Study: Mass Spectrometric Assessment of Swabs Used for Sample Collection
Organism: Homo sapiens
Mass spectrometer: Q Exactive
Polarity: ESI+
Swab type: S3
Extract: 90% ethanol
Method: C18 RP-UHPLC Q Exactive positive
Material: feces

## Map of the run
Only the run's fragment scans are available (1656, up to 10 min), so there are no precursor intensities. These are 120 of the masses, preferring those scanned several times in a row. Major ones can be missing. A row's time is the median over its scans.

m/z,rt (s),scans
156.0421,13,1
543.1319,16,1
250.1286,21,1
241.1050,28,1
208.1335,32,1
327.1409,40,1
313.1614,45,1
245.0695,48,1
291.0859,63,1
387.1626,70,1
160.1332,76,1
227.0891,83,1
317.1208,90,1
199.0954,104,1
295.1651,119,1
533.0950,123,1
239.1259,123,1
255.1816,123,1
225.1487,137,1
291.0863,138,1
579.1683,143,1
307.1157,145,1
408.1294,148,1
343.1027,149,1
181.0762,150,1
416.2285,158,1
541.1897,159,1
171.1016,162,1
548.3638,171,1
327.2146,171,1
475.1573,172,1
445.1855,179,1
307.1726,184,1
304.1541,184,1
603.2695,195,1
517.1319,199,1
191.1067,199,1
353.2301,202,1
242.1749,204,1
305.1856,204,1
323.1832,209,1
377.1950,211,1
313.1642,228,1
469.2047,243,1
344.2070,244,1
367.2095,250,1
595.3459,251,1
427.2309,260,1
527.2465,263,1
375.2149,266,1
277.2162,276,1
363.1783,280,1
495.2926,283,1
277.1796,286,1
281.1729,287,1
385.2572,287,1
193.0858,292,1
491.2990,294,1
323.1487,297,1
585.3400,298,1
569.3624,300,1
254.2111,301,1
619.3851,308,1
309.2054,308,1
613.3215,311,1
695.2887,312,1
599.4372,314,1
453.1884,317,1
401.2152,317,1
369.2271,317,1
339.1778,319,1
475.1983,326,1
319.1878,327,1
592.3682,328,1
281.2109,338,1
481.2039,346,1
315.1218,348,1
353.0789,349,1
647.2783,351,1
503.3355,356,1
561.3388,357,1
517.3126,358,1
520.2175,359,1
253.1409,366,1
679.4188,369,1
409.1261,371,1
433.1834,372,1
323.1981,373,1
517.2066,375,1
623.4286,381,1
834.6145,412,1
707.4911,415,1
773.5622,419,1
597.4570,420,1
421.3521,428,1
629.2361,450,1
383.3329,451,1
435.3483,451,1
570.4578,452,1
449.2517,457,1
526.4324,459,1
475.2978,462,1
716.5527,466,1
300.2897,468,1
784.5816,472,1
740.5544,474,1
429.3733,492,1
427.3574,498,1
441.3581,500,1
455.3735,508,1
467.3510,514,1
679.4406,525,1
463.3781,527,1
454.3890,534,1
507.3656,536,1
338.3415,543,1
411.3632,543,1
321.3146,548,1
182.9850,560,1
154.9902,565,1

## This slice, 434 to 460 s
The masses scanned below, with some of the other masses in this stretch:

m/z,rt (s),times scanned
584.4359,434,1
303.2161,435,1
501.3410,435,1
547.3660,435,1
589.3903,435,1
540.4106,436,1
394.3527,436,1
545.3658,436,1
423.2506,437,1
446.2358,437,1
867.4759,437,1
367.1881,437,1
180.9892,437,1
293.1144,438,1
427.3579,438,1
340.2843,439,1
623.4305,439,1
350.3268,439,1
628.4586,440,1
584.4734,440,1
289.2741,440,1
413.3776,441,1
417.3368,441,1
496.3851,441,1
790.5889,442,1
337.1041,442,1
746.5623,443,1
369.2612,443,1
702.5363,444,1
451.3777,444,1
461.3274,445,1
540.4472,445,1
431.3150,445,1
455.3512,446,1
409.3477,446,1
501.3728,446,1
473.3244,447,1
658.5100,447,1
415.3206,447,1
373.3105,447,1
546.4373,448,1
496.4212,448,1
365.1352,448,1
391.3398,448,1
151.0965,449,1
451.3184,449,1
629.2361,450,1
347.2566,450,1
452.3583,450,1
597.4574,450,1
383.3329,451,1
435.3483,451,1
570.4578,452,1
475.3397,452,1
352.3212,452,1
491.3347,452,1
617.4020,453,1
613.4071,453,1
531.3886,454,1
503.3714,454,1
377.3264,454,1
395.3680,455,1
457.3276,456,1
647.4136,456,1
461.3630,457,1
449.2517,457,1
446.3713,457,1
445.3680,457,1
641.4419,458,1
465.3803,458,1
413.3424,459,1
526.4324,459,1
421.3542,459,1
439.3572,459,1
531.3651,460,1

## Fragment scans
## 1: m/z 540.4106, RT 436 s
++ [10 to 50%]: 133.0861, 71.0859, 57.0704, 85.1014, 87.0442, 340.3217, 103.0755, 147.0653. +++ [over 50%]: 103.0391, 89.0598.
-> [M+NH4]+ of C27H54O9; a weak lead is CCCCCCCCCCCCCOCCOCCOCCOCCOCCOCCOCC(=O)O or something close to it. Class: Carboxylic acids and derivatives.
Assigned peaks: 57.0704 C4H9+ | 71.0859 C5H11+ | 85.1014 C6H13+ | 87.0442 C4H7O2+ | 89.0598 C4H9O2+ | 103.0391 C4H7O3+ | 103.0755 C5H11O2+ | 133.0861 C6H13O3+ | 147.0653 C6H11O4+

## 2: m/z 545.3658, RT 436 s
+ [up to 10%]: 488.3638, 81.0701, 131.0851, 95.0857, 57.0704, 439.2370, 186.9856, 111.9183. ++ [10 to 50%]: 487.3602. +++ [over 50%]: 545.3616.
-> Appears at about the same time as scan 1, and together they fit one molecule, C27H54O9, as [M+NH4]+ there and [M+Na]+ here. From this scan alone: Candidate ion formulas, none certain: C33H53O4S+ 0.63. The first would be C33H52O4S as [M+H]+. Assuming C33H53O4S+: fragments: 487.3602 C31H51O2S+, 131.0851 C10H11+, 95.0857 C7H11+, 81.0701 C6H9+, 57.0704 C4H9+.

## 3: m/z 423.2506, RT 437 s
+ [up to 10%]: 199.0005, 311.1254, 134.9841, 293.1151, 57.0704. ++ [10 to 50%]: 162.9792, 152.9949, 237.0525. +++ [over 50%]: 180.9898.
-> [M+H]+ of C20H39O7P; best candidate, uncertain: dibutyl 2-dibutoxyphosphorylbutanedioate, CCCCOC(=O)CC(C(=O)OCCCC)P(=O)(OCCCC)OCCCC. Class: Organic phosphonic acids and derivatives.
Chance of each structure for C20H39O7P [M+H]+: 63% dibutyl 2-dibutoxyphosphorylbutanedioate, CCCCOC(=O)CC(C(=O)OCCCC)P(=O)(OCCCC)OCCCC | 37% not listed
Assigned peaks: 152.9949 C3H6O5P+ | 162.9792 C4H4O5P+ | 180.9898 C4H6O6P+ | 237.0525 C8H14O6P+ (C12H26O lost)

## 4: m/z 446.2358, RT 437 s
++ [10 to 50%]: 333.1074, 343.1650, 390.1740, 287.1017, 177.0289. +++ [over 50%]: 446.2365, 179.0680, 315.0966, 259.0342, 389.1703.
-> C20H39NaO7P+; most likely C20H39O7P as [M+Na]+. No structure assigned. The selected precursor is its M+1 isotope peak.

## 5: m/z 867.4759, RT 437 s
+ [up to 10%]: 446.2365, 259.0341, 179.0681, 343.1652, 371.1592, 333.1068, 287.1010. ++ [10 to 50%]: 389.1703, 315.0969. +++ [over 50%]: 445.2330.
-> Appears at about the same time as scan 3, and together they fit one molecule, C20H39O7P, as [M+H]+ there and [2M+Na]+ here. That would make the ion C40H78NaO14P2+.
Assigned peaks: 179.0681 C8H12NaO3+ | 259.0341 C8H13NaO6P+ | 315.0969 C12H21NaO6P+ | 389.1703 C16H31NaO7P+ | 445.2330 C20H39NaO7P+

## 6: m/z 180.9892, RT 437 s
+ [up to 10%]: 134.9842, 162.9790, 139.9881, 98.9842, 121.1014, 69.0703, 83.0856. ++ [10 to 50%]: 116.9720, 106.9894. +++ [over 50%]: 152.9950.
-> Precursor loses CO to 152.9950, C2H2O3 to 106.9894. Candidate ion formulas, none certain: C4H6O6P+ 0.77; C5H6ClO5+ 0.10. The first would be C4H5O6P as [M+H]+. Assuming C4H6O6P+: fragment formulas: 162.9790 C4H4O5P+, 152.9950 C3H6O5P+, 134.9842 C3H4O4P+, 106.9894 C2H4O3P+.

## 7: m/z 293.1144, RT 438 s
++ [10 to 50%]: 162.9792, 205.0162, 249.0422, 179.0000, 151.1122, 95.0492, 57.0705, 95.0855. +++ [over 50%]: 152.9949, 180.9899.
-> Candidate ion formulas, none certain: C12H22O6P+ 0.50. The first would be C12H21O6P as [M+H]+. Assuming C12H22O6P+: peaks explained: 180.9899 C4H6O6P+, 162.9792 C4H4O5P+, 152.9949 C3H6O5P+, 151.1122 C10H15O+, 95.0855 C7H11+, 95.0492 C6H7O+, 57.0705 C4H9+.

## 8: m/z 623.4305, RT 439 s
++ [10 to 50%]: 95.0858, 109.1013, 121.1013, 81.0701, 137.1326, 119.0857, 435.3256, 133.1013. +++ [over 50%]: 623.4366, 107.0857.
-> Candidate ion formulas, none certain: C39H59O6+ 0.69. Assuming C39H59O6+: peaks explained: 435.3256 C30H43O2+, 137.1326 C10H17+, 133.1013 C10H13+, 119.0857 C9H11+, 109.1013 C8H13+, 107.0857 C8H11+, 95.0858 C7H11+, 81.0701 C6H9+.

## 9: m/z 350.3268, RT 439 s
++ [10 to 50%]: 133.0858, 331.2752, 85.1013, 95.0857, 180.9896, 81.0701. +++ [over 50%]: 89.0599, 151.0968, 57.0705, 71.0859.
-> [M+NH4]+ of C19H40O4; a weak lead is 2-[2-(2-tridecoxyethoxy)ethoxy]ethanol, CCCCCCCCCCCCCOCCOCCOCCO or something close to it. Class: Organooxygen compounds.
Assigned peaks: 57.0705 C4H9+ | 71.0859 C5H11+ | 81.0701 C6H9+ | 85.1013 C6H13+ | 95.0857 C7H11+ | 151.0968 C6H15O4+ (C13H29N lost)

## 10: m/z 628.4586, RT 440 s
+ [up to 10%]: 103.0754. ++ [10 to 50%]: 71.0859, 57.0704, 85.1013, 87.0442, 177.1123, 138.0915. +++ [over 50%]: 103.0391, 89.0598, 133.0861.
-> [M+NH4]+ of C31H62O11; a weak lead is CCCCCCCCCCCCCOCCOCCOCCOCCOCCOCCOCCOCCOCC(=O)O or something close to it. Class: Carboxylic acids and derivatives.
Assigned peaks: 57.0704 C4H9+ | 71.0859 C5H11+ | 85.1013 C6H13+ | 87.0442 C4H7O2+ | 89.0598 C4H9O2+ | 103.0391 C4H7O3+ | 103.0754 C5H11O2+ | 133.0861 C6H13O3+ | 177.1123 C8H17O4+

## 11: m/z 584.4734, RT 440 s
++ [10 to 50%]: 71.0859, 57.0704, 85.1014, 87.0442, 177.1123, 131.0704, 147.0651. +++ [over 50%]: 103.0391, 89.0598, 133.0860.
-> [M+NH4]+ of C30H62O9; a weak lead is CCCCCCCCCCCCCCOCCOCCOCCOCCOCCOCCOCCOCCO or something close to it. Class: Organooxygen compounds.
Assigned peaks: 57.0704 C4H9+ | 71.0859 C5H11+ | 85.1014 C6H13+ | 87.0442 C4H7O2+ | 89.0598 C4H9O2+ | 103.0391 C4H7O3+ | 131.0704 C6H11O3+ | 133.0860 C6H13O3+ | 147.0651 C6H11O4+ | 177.1123 C8H17O4+

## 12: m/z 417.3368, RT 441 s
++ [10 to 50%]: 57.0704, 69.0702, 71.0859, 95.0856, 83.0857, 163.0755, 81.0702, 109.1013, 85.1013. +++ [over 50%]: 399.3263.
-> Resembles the [M+H-H2O]+ spectrum of cholestan-6-oxo-3,5-diol (LMST01010126) (CC(C)CCCC(C)C1CCC2C3CC(=O)C4(O)CC(O)CCC4(C)C3CCC12C, m/z 401.3414); the precursor differs by +O. Ion formula C27H45O3+. Treat the relationship as a lead only.
Assigned peaks: 57.0704 C4H9+ | 69.0702 C5H9+ | 71.0859 C5H11+ | 81.0702 C6H9+ | 83.0857 C6H11+ | 95.0856 C7H11+ | 109.1013 C8H13+ | 399.3263 C27H43O2+ (H2O lost)

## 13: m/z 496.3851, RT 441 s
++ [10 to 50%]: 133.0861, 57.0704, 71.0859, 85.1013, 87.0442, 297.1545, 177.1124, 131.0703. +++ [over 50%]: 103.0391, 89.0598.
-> [M+NH4]+ of C25H50O8; a weak lead is CCCCCCCCCCCCCOCCOCCOCCOCCOCCOCC(=O)O or something close to it. Class: Carboxylic acids and derivatives.
Assigned peaks: 57.0704 C4H9+ | 71.0859 C5H11+ | 85.1013 C6H13+ | 87.0442 C4H7O2+ | 89.0598 C4H9O2+ | 103.0391 C4H7O3+ | 131.0703 C6H11O3+ | 133.0861 C6H13O3+ | 177.1124 C8H17O4+ | 297.1545 C12H25O8+ (C13H29N lost)

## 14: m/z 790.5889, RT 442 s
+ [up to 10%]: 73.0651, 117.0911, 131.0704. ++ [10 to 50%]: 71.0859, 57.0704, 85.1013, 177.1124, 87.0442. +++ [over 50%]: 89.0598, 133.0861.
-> C39H84NO14+; most likely C39H80O14 as [M+NH4]+. No structure assigned. Class: Organooxygen compounds.
Chance of each structure for C39H80O14 [M+NH4]+: 26% CCCCCCCCCCCCCOCCOCCOCCOCCOCCOCCOCCOCCOCCOCCOCCOCCOCCO | 5% CC(C)CCCCCCCCCCOCCOCCOCCOCCOCCOCCOCCOCCOCCOCCOCCOCCOCCO | 69% not listed
Assigned peaks: 57.0704 C4H9+ | 71.0859 C5H11+ | 73.0651 C4H9O+ | 85.1013 C6H13+ | 87.0442 C4H7O2+ | 89.0598 C4H9O2+ | 117.0911 C6H13O2+ | 133.0861 C6H13O3+ | 177.1124 C8H17O4+

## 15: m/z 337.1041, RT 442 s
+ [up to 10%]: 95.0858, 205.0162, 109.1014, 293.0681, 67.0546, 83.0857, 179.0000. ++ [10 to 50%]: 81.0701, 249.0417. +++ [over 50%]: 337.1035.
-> C18H18NaO5+; most likely C18H18O5 as [M+Na]+. No structure assigned. A better scan would help confirm this.
Assigned peaks: 67.0546 C5H7+ | 81.0701 C6H9+ | 83.0857 C6H11+ | 95.0858 C7H11+ | 109.1014 C8H13+ | 337.1035 precursor

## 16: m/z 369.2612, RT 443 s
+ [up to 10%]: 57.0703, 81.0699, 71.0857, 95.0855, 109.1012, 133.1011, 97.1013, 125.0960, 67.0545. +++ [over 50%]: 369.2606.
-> C19H38NaO5+; most likely C19H38O5 as [M+Na]+. No structure assigned. This ion alone may not settle the call.
Assigned peaks: 57.0703 C4H9+ | 67.0545 C5H7+ | 71.0857 C5H11+ | 81.0699 C6H9+ | 95.0855 C7H11+ | 97.1013 C7H13+ | 109.1012 C8H13+ | 125.0960 C8H13O+ | 133.1011 C10H13+ | 369.2606 precursor

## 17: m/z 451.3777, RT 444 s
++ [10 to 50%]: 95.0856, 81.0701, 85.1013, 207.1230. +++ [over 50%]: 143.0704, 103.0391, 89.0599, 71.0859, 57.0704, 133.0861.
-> Best ion formula, uncertain: C28H51O4+. This ion alone may not settle the call.
Assigned peaks: 57.0704 C4H9+ | 71.0859 C5H11+ | 81.0701 C6H9+ | 85.1013 C6H13+ | 95.0856 C7H11+ | 103.0391 C4H7O3+ | 143.0704 C7H11O3+

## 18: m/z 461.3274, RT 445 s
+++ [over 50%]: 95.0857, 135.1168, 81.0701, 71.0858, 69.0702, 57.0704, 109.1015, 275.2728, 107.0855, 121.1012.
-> Candidate ion formulas, none certain: C28H45O5+ 0.89. Assuming C28H45O5+: fragments: 275.2728 C20H35+, 135.1168 C10H15+, 109.1015 C8H13+, 107.0855 C8H11+, 95.0857 C7H11+, 81.0701 C6H9+, 71.0858 C5H11+, 69.0702 C5H9+, 57.0704 C4H9+. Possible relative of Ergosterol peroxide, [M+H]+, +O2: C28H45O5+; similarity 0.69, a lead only.

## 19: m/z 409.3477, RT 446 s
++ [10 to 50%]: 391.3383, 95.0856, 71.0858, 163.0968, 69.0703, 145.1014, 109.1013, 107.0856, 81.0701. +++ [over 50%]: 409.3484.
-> Best ion formula, uncertain: C29H45O+. This ion alone may not settle the call.
Assigned peaks: 69.0703 C5H9+ | 71.0858 C5H11+ | 81.0701 C6H9+ | 95.0856 C7H11+ | 107.0856 C8H11+ | 109.1013 C8H13+ | 145.1014 C11H13+ | 409.3484 precursor

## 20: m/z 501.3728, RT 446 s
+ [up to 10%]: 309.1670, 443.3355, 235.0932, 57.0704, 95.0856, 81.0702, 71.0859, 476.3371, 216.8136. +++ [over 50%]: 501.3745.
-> Low-mass fragments fit 95.0856 C7H11+, 81.0702 C6H9+, 71.0859 C5H11+, 57.0704 C4H9+.

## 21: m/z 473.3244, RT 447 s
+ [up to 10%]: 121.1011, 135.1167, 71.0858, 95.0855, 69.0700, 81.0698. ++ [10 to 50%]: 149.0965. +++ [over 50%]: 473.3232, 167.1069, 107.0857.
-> Best ion formula, uncertain: C27H46NaO5+.
Assigned peaks: 69.0700 C5H9+ | 71.0858 C5H11+ | 81.0698 C6H9+ | 95.0855 C7H11+ | 107.0857 C8H11+ | 135.1167 C10H15+ | 149.0965 C10H13O+ | 167.1069 C10H15O2+ | 473.3232 precursor

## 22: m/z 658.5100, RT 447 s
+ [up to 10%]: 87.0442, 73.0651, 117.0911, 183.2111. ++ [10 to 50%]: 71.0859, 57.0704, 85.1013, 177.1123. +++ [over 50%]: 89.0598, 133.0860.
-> [M+NH4]+ of C33H68O11; a weak lead is C13-Alcohol-10-ethoxylate, CCCCCCCCCCCCCOCCOCCOCCOCCOCCOCCOCCOCCOCCOCCO or something close to it. Class: Organooxygen compounds.
Chance of each structure for C33H68O11 [M+NH4]+: 38% C13-Alcohol-10-ethoxylate, CCCCCCCCCCCCCOCCOCCOCCOCCOCCOCCOCCOCCOCCOCCO | 4% CC(C)CCCCCCCCCCOCCOCCOCCOCCOCCOCCOCCOCCOCCOCCO | 58% not listed
Assigned peaks: 57.0704 C4H9+ | 71.0859 C5H11+ | 73.0651 C4H9O+ | 85.1013 C6H13+ | 87.0442 C4H7O2+ | 89.0598 C4H9O2+ | 117.0911 C6H13O2+ | 133.0860 C6H13O3+ | 177.1123 C8H17O4+

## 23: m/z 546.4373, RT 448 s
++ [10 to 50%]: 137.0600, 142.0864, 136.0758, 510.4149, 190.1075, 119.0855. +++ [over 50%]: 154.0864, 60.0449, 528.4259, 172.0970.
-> Precursor loses H2O to 528.4259. Candidate ion formulas, none certain: C30H60NO7+ 0.86. The first would be C30H59NO7 as [M+H]+. Assuming C30H60NO7+: fragment formulas: 528.4259 C30H58NO6+, 510.4149 C30H56NO5+, 190.1075 C8H16NO4+, 172.0970 C8H14NO3+, 154.0864 C8H12NO2+, 142.0864 C7H12NO2+, 137.0600 C8H9O2+, 136.0758 C8H10NO+, 119.0855 C9H11+, 60.0449 C2H6NO+.

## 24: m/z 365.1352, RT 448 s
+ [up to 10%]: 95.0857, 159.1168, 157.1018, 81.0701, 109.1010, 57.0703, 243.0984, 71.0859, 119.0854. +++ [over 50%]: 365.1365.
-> C20H22NaO5+; most likely C20H22O5 as [M+Na]+. No structure assigned. A better scan would help confirm this.
Assigned peaks: 57.0703 C4H9+ | 71.0859 C5H11+ | 81.0701 C6H9+ | 95.0857 C7H11+ | 109.1010 C8H13+ | 119.0854 C9H11+ | 157.1018 C12H13+ | 159.1168 C12H15+ | 243.0984 C13H16NaO3+ (C7H6O2 lost) | 365.1365 precursor

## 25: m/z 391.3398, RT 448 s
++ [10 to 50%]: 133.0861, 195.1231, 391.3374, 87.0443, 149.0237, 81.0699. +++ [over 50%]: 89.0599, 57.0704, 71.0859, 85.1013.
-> [M+H]+ of C22H46O5; a weak lead is 2-[2-[2-(2-tetradecoxyethoxy)ethoxy]ethoxy]ethanol, CCCCCCCCCCCCCCOCCOCCOCCOCCO or something close to it. Class: Organooxygen compounds.
Assigned peaks: 57.0704 C4H9+ | 71.0859 C5H11+ | 81.0699 C6H9+ | 85.1013 C6H13+ | 87.0443 C4H7O2+ | 195.1231 C8H19O5+ (C14H28 lost)

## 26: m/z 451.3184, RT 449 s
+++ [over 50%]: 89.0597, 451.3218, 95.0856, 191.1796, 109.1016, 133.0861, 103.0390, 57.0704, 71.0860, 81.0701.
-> The ion is C28H44NaO3+. This ion alone may not settle the call.
Assigned peaks: 57.0704 C4H9+ | 71.0860 C5H11+ | 81.0701 C6H9+ | 95.0856 C7H11+ | 103.0390 C4H7O3+ | 109.1016 C8H13+ | 191.1796 C14H23+ | 451.3218 precursor

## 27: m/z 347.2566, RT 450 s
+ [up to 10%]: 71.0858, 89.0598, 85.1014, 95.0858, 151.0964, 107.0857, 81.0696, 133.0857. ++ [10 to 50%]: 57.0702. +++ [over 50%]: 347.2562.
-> Best ion formula, uncertain: C20H36NaO3+. This ion alone may not settle the call.
Assigned peaks: 57.0702 C4H9+ | 71.0858 C5H11+ | 81.0696 C6H9+ | 85.1014 C6H13+ | 95.0858 C7H11+ | 107.0857 C8H11+ | 347.2562 precursor

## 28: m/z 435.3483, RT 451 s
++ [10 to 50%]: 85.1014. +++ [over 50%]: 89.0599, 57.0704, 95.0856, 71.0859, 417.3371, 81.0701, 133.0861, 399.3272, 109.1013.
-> The ion is C27H47O4+.
Chance of each structure for C27H46O4 [M+H]+: 5% cholest-7-en-3beta,5alpha,6alpha,9alpha-tetrol, CC(C)CCCC(C)C1CCC2C3=CC(O)C4(O)CC(O)CCC4(C)C3(O)CCC21C | 4% CC(C)CCCC(C)C1CCC2C3CC(=O)OC4(O)CC(O)CCC4(C)C3CCC12C (in silico) | 4% CC(C)CCCC(C)C1CCC2C3OC(=O)CC4C(O)C(O)CCC4(C)C3CCC12C | 87% not listed
Assigned peaks: 57.0704 C4H9+ | 71.0859 C5H11+ | 81.0701 C6H9+ | 85.1014 C6H13+ | 95.0856 C7H11+ | 109.1013 C8H13+ | 399.3272 C27H43O2+ (2 H2O lost) | 417.3371 C27H45O3+ (H2O lost)

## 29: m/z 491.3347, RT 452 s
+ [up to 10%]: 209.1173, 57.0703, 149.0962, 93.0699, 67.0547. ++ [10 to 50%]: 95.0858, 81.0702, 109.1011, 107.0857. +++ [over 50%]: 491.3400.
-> Best ion formula, uncertain: C29H47O6+. A better scan would help confirm this.
Assigned peaks: 57.0703 C4H9+ | 67.0547 C5H7+ | 81.0702 C6H9+ | 93.0699 C7H9+ | 95.0858 C7H11+ | 107.0857 C8H11+ | 109.1011 C8H13+ | 149.0962 C10H13O+ | 209.1173 C12H17O3+ | 491.3400 precursor

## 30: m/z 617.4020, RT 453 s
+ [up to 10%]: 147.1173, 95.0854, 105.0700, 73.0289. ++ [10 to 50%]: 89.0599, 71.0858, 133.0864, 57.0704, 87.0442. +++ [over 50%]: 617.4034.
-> Low-mass fragments fit 147.1173 C11H15+, 133.0864 C6H13O3+, 105.0700 C8H9+, 95.0854 C7H11+, 89.0599 C4H9O2+, 87.0442 C4H7O2+, 73.0289 C3H5O2+, 71.0858 C5H11+, 57.0704 C4H9+. Commonly read as 133.0864 (polyethylene glycol unit), 89.0599 (polyethylene glycol unit), though other structures fit.

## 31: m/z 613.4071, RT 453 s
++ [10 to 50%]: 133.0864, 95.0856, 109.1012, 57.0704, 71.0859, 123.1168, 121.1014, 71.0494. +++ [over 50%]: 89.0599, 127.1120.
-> C35H58NaO7+; most likely C35H58O7 as [M+Na]+. No structure assigned. This ion alone may not settle the call.
Assigned peaks: 57.0704 C4H9+ | 71.0494 C4H7O+ | 71.0859 C5H11+ | 95.0856 C7H11+ | 109.1012 C8H13+ | 123.1168 C9H15+ | 127.1120 C8H15O+

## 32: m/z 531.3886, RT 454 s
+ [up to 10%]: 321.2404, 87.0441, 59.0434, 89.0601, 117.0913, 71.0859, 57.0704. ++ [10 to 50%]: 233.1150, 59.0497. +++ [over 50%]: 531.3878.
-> Best ion formula, uncertain: C27H56NaO8+. This ion alone may not settle the call.
Assigned peaks: 57.0704 C4H9+ | 59.0497 C3H7O+ | 71.0859 C5H11+ | 87.0441 C4H7O2+ | 117.0913 C6H13O2+ | 531.3878 precursor

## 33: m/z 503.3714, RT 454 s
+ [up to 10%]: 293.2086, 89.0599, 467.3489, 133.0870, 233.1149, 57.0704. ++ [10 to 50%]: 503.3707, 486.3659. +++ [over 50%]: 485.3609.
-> C29H52NaO5+; most likely C29H52O5 as [M+Na]+. No structure assigned.
Assigned peaks: 293.2086 C16H30NaO3+ | 485.3609 C29H50NaO4+ (H2O lost) | 503.3707 precursor

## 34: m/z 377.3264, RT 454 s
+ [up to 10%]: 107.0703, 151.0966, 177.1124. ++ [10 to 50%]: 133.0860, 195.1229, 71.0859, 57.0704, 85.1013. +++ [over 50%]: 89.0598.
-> [M+H]+ of C21H44O5; a weak lead is 2-[2-[2-(2-tridecoxyethoxy)ethoxy]ethoxy]ethanol, CCCCCCCCCCCCCOCCOCCOCCOCCO or something close to it. Class: Organooxygen compounds.
Assigned peaks: 57.0704 C4H9+ | 71.0859 C5H11+ | 85.1013 C6H13+ | 107.0703 C4H11O3+ | 151.0966 C6H15O4+ | 195.1229 C8H19O5+ (C13H26 lost)

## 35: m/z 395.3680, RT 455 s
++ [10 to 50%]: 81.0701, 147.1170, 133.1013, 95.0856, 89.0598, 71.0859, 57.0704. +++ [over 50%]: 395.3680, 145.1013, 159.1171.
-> C29H47+; most likely C29H50O2 as [M+H-2H2O]+. No structure assigned. Class: Steroids and steroid derivatives.
Assigned peaks: 57.0704 C4H9+ | 71.0859 C5H11+ | 81.0701 C6H9+ | 95.0856 C7H11+ | 133.1013 C10H13+ | 145.1013 C11H13+ | 147.1170 C11H15+ | 159.1171 C12H15+ | 395.3680 precursor

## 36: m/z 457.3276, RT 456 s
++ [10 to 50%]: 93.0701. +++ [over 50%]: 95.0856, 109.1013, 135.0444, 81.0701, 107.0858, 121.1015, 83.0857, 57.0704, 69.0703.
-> Best ion formula, uncertain: C27H46NaO4+. This ion alone may not settle the call.
Assigned peaks: 57.0704 C4H9+ | 69.0703 C5H9+ | 81.0701 C6H9+ | 83.0857 C6H11+ | 93.0701 C7H9+ | 95.0856 C7H11+ | 107.0858 C8H11+ | 109.1013 C8H13+ | 135.0444 C8H7O2+

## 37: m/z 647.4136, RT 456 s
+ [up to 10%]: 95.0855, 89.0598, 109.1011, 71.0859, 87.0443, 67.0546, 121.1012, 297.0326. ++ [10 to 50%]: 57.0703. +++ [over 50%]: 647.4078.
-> Low-mass fragments fit 109.1011 C8H13+, 95.0855 C7H11+, 89.0598 C4H9O2+, 87.0443 C4H7O2+, 71.0859 C5H11+, 67.0546 C5H7+, 57.0703 C4H9+. Commonly read as 89.0598 (polyethylene glycol unit), though other structures fit.

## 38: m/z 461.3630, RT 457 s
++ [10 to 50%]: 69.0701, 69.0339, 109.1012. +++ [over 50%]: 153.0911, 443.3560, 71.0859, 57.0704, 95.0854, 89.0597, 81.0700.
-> C29H49O4+; most likely C29H48O4 as [M+H]+. No structure assigned. Class: Steroids and steroid derivatives.
Assigned peaks: 57.0704 C4H9+ | 69.0339 C4H5O+ | 69.0701 C5H9+ | 71.0859 C5H11+ | 81.0700 C6H9+ | 95.0854 C7H11+ | 109.1012 C8H13+ | 153.0911 C9H13O2+

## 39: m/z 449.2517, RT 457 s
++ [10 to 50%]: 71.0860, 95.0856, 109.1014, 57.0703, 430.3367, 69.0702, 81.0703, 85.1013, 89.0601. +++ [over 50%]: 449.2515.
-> Low-mass fragments fit 109.1014 C8H13+, 95.0856 C7H11+, 89.0601 C4H9O2+, 85.1013 C6H13+, 81.0703 C6H9+, 71.0860 C5H11+, 69.0702 C5H9+, 57.0703 C4H9+. Commonly read as 89.0601 (polyethylene glycol unit), though other structures fit. Candidate ion formulas, none certain: C25H37O7+ 0.24.

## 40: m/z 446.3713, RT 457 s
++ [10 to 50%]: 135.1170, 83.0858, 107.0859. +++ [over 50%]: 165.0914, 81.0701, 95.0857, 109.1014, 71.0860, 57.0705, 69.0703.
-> The ion is C29H49O3+. The selected precursor is its M+1 isotope peak.

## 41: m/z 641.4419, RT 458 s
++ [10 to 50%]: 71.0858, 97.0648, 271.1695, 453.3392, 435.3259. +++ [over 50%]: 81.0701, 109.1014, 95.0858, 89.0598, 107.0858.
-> Best ion formula, uncertain: C39H61O7+.
Assigned peaks: 71.0858 C5H11+ | 81.0701 C6H9+ | 95.0858 C7H11+ | 97.0648 C6H9O+ | 107.0858 C8H11+ | 109.1014 C8H13+ | 271.1695 C18H23O2+ | 435.3259 C30H43O2+

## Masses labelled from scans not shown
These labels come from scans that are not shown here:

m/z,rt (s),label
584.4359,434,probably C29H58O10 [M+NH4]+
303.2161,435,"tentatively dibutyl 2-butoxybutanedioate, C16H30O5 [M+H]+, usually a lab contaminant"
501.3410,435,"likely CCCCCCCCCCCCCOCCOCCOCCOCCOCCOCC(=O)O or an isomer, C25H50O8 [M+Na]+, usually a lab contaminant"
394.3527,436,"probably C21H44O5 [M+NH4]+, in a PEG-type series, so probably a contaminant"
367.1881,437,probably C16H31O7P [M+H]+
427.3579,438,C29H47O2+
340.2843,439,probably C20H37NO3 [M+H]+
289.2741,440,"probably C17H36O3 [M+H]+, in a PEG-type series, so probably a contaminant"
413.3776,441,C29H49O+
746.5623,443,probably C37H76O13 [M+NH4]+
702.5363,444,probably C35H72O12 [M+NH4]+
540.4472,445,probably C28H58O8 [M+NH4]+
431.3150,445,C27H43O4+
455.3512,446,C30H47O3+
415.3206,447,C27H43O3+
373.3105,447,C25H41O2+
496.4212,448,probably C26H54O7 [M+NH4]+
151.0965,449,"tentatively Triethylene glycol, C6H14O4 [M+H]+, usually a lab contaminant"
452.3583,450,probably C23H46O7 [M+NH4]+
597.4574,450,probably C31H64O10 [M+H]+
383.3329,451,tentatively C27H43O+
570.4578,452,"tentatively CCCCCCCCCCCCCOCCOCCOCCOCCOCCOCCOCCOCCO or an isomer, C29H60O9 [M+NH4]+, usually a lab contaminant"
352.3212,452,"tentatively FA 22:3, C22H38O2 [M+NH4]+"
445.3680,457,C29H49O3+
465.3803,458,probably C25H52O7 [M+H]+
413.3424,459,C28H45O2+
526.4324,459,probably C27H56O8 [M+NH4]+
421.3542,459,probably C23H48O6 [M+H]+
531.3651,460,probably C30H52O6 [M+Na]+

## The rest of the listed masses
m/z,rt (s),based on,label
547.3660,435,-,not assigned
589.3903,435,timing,probably [M+Na]+ of the molecule that gives 584.4359 (C29H58O10)
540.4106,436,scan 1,"tentatively CCCCCCCCCCCCCOCCOCCOCCOCCOCCOCCOCC(=O)O or an isomer, C27H54O9 [M+NH4]+, usually a lab contaminant"
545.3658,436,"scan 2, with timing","probably [M+Na]+ of the molecule that gives 540.4106 (tentatively CCCCCCCCCCCCCOCCOCCOCCOCCOCCOCCOCC(=O)O or an isomer), usually a lab contaminant"
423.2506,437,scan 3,"tentatively dibutyl 2-dibutoxyphosphorylbutanedioate, C20H39O7P [M+H]+, usually a lab contaminant"
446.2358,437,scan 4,perhaps an isotope peak of C20H39NaO7P+
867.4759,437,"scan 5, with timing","probably [2M+Na]+ of the molecule that gives 423.2506 (tentatively dibutyl 2-dibutoxyphosphorylbutanedioate), usually a lab contaminant"
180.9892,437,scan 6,not assigned
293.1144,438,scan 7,not assigned
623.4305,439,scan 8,not assigned
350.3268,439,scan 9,"tentatively 2-[2-(2-tridecoxyethoxy)ethoxy]ethanol or an isomer, C19H40O4 [M+NH4]+, usually a lab contaminant"
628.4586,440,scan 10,"tentatively CCCCCCCCCCCCCOCCOCCOCCOCCOCCOCCOCCOCCOCC(=O)O or an isomer, C31H62O11 [M+NH4]+, usually a lab contaminant"
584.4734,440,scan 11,"tentatively CCCCCCCCCCCCCCOCCOCCOCCOCCOCCOCCOCCOCCO or an isomer, C30H62O9 [M+NH4]+, usually a lab contaminant"
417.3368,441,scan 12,C27H45O3+
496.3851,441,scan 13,"tentatively CCCCCCCCCCCCCOCCOCCOCCOCCOCCOCC(=O)O or an isomer, C25H50O8 [M+NH4]+, usually a lab contaminant"
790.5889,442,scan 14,probably C39H80O14 [M+NH4]+
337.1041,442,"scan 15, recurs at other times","probably C18H18O5 [M+Na]+ (perhaps background, or a peak's tail)"
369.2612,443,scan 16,probably C19H38O5 [M+Na]+
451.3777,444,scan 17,tentatively C28H51O4+
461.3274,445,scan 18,not assigned
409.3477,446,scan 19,tentatively C29H45O+
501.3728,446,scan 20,not assigned
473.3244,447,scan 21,tentatively C27H46NaO5+
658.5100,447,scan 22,"tentatively C13-Alcohol-10-ethoxylate or an isomer, C33H68O11 [M+NH4]+, usually a lab contaminant"
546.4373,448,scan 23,not assigned
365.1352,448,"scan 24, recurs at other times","probably C20H22O5 [M+Na]+ (perhaps background, or a peak's tail)"
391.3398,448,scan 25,"tentatively 2-[2-[2-(2-tetradecoxyethoxy)ethoxy]ethoxy]ethanol or an isomer, C22H46O5 [M+H]+, usually a lab contaminant"
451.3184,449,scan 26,probably C28H44NaO3+
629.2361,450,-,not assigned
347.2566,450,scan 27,tentatively C20H36NaO3+
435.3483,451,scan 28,C27H47O4+
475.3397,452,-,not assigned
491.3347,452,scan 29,tentatively C29H47O6+
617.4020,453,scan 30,not assigned
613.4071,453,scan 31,probably C35H58O7 [M+Na]+
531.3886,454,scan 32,tentatively C27H56NaO8+
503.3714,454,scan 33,probably C29H52O5 [M+Na]+
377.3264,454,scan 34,"tentatively 2-[2-[2-(2-tridecoxyethoxy)ethoxy]ethoxy]ethanol or an isomer, C21H44O5 [M+H]+, usually a lab contaminant"
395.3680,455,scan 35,probably C29H50O2 [M+H-2H2O]+
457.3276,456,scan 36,tentatively C27H46NaO4+
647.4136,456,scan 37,not assigned
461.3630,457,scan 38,probably C29H48O4 [M+H]+
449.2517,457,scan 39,not assigned
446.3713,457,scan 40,perhaps an isotope peak of C29H49O3+
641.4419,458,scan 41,tentatively C39H61O7+
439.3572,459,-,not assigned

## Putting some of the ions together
- At 434 s, 2 masses probably come from one molecule, C29H58O10: 584.4359 [M+NH4]+ and 589.3903 [M+Na]+.
- At 436 s, 2 masses probably come from one molecule, tentatively CCCCCCCCCCCCCOCCOCCOCCOCCOCCOCCOCC(=O)O or an isomer (C27H54O9), usually a lab contaminant: 540.4106 [M+NH4]+ and 545.3658 [M+Na]+.
- At 437 s, 2 masses probably come from one molecule, tentatively dibutyl 2-dibutoxyphosphorylbutanedioate (C20H39O7P), usually a lab contaminant: 423.2506 [M+H]+ and 867.4759 [2M+Na]+.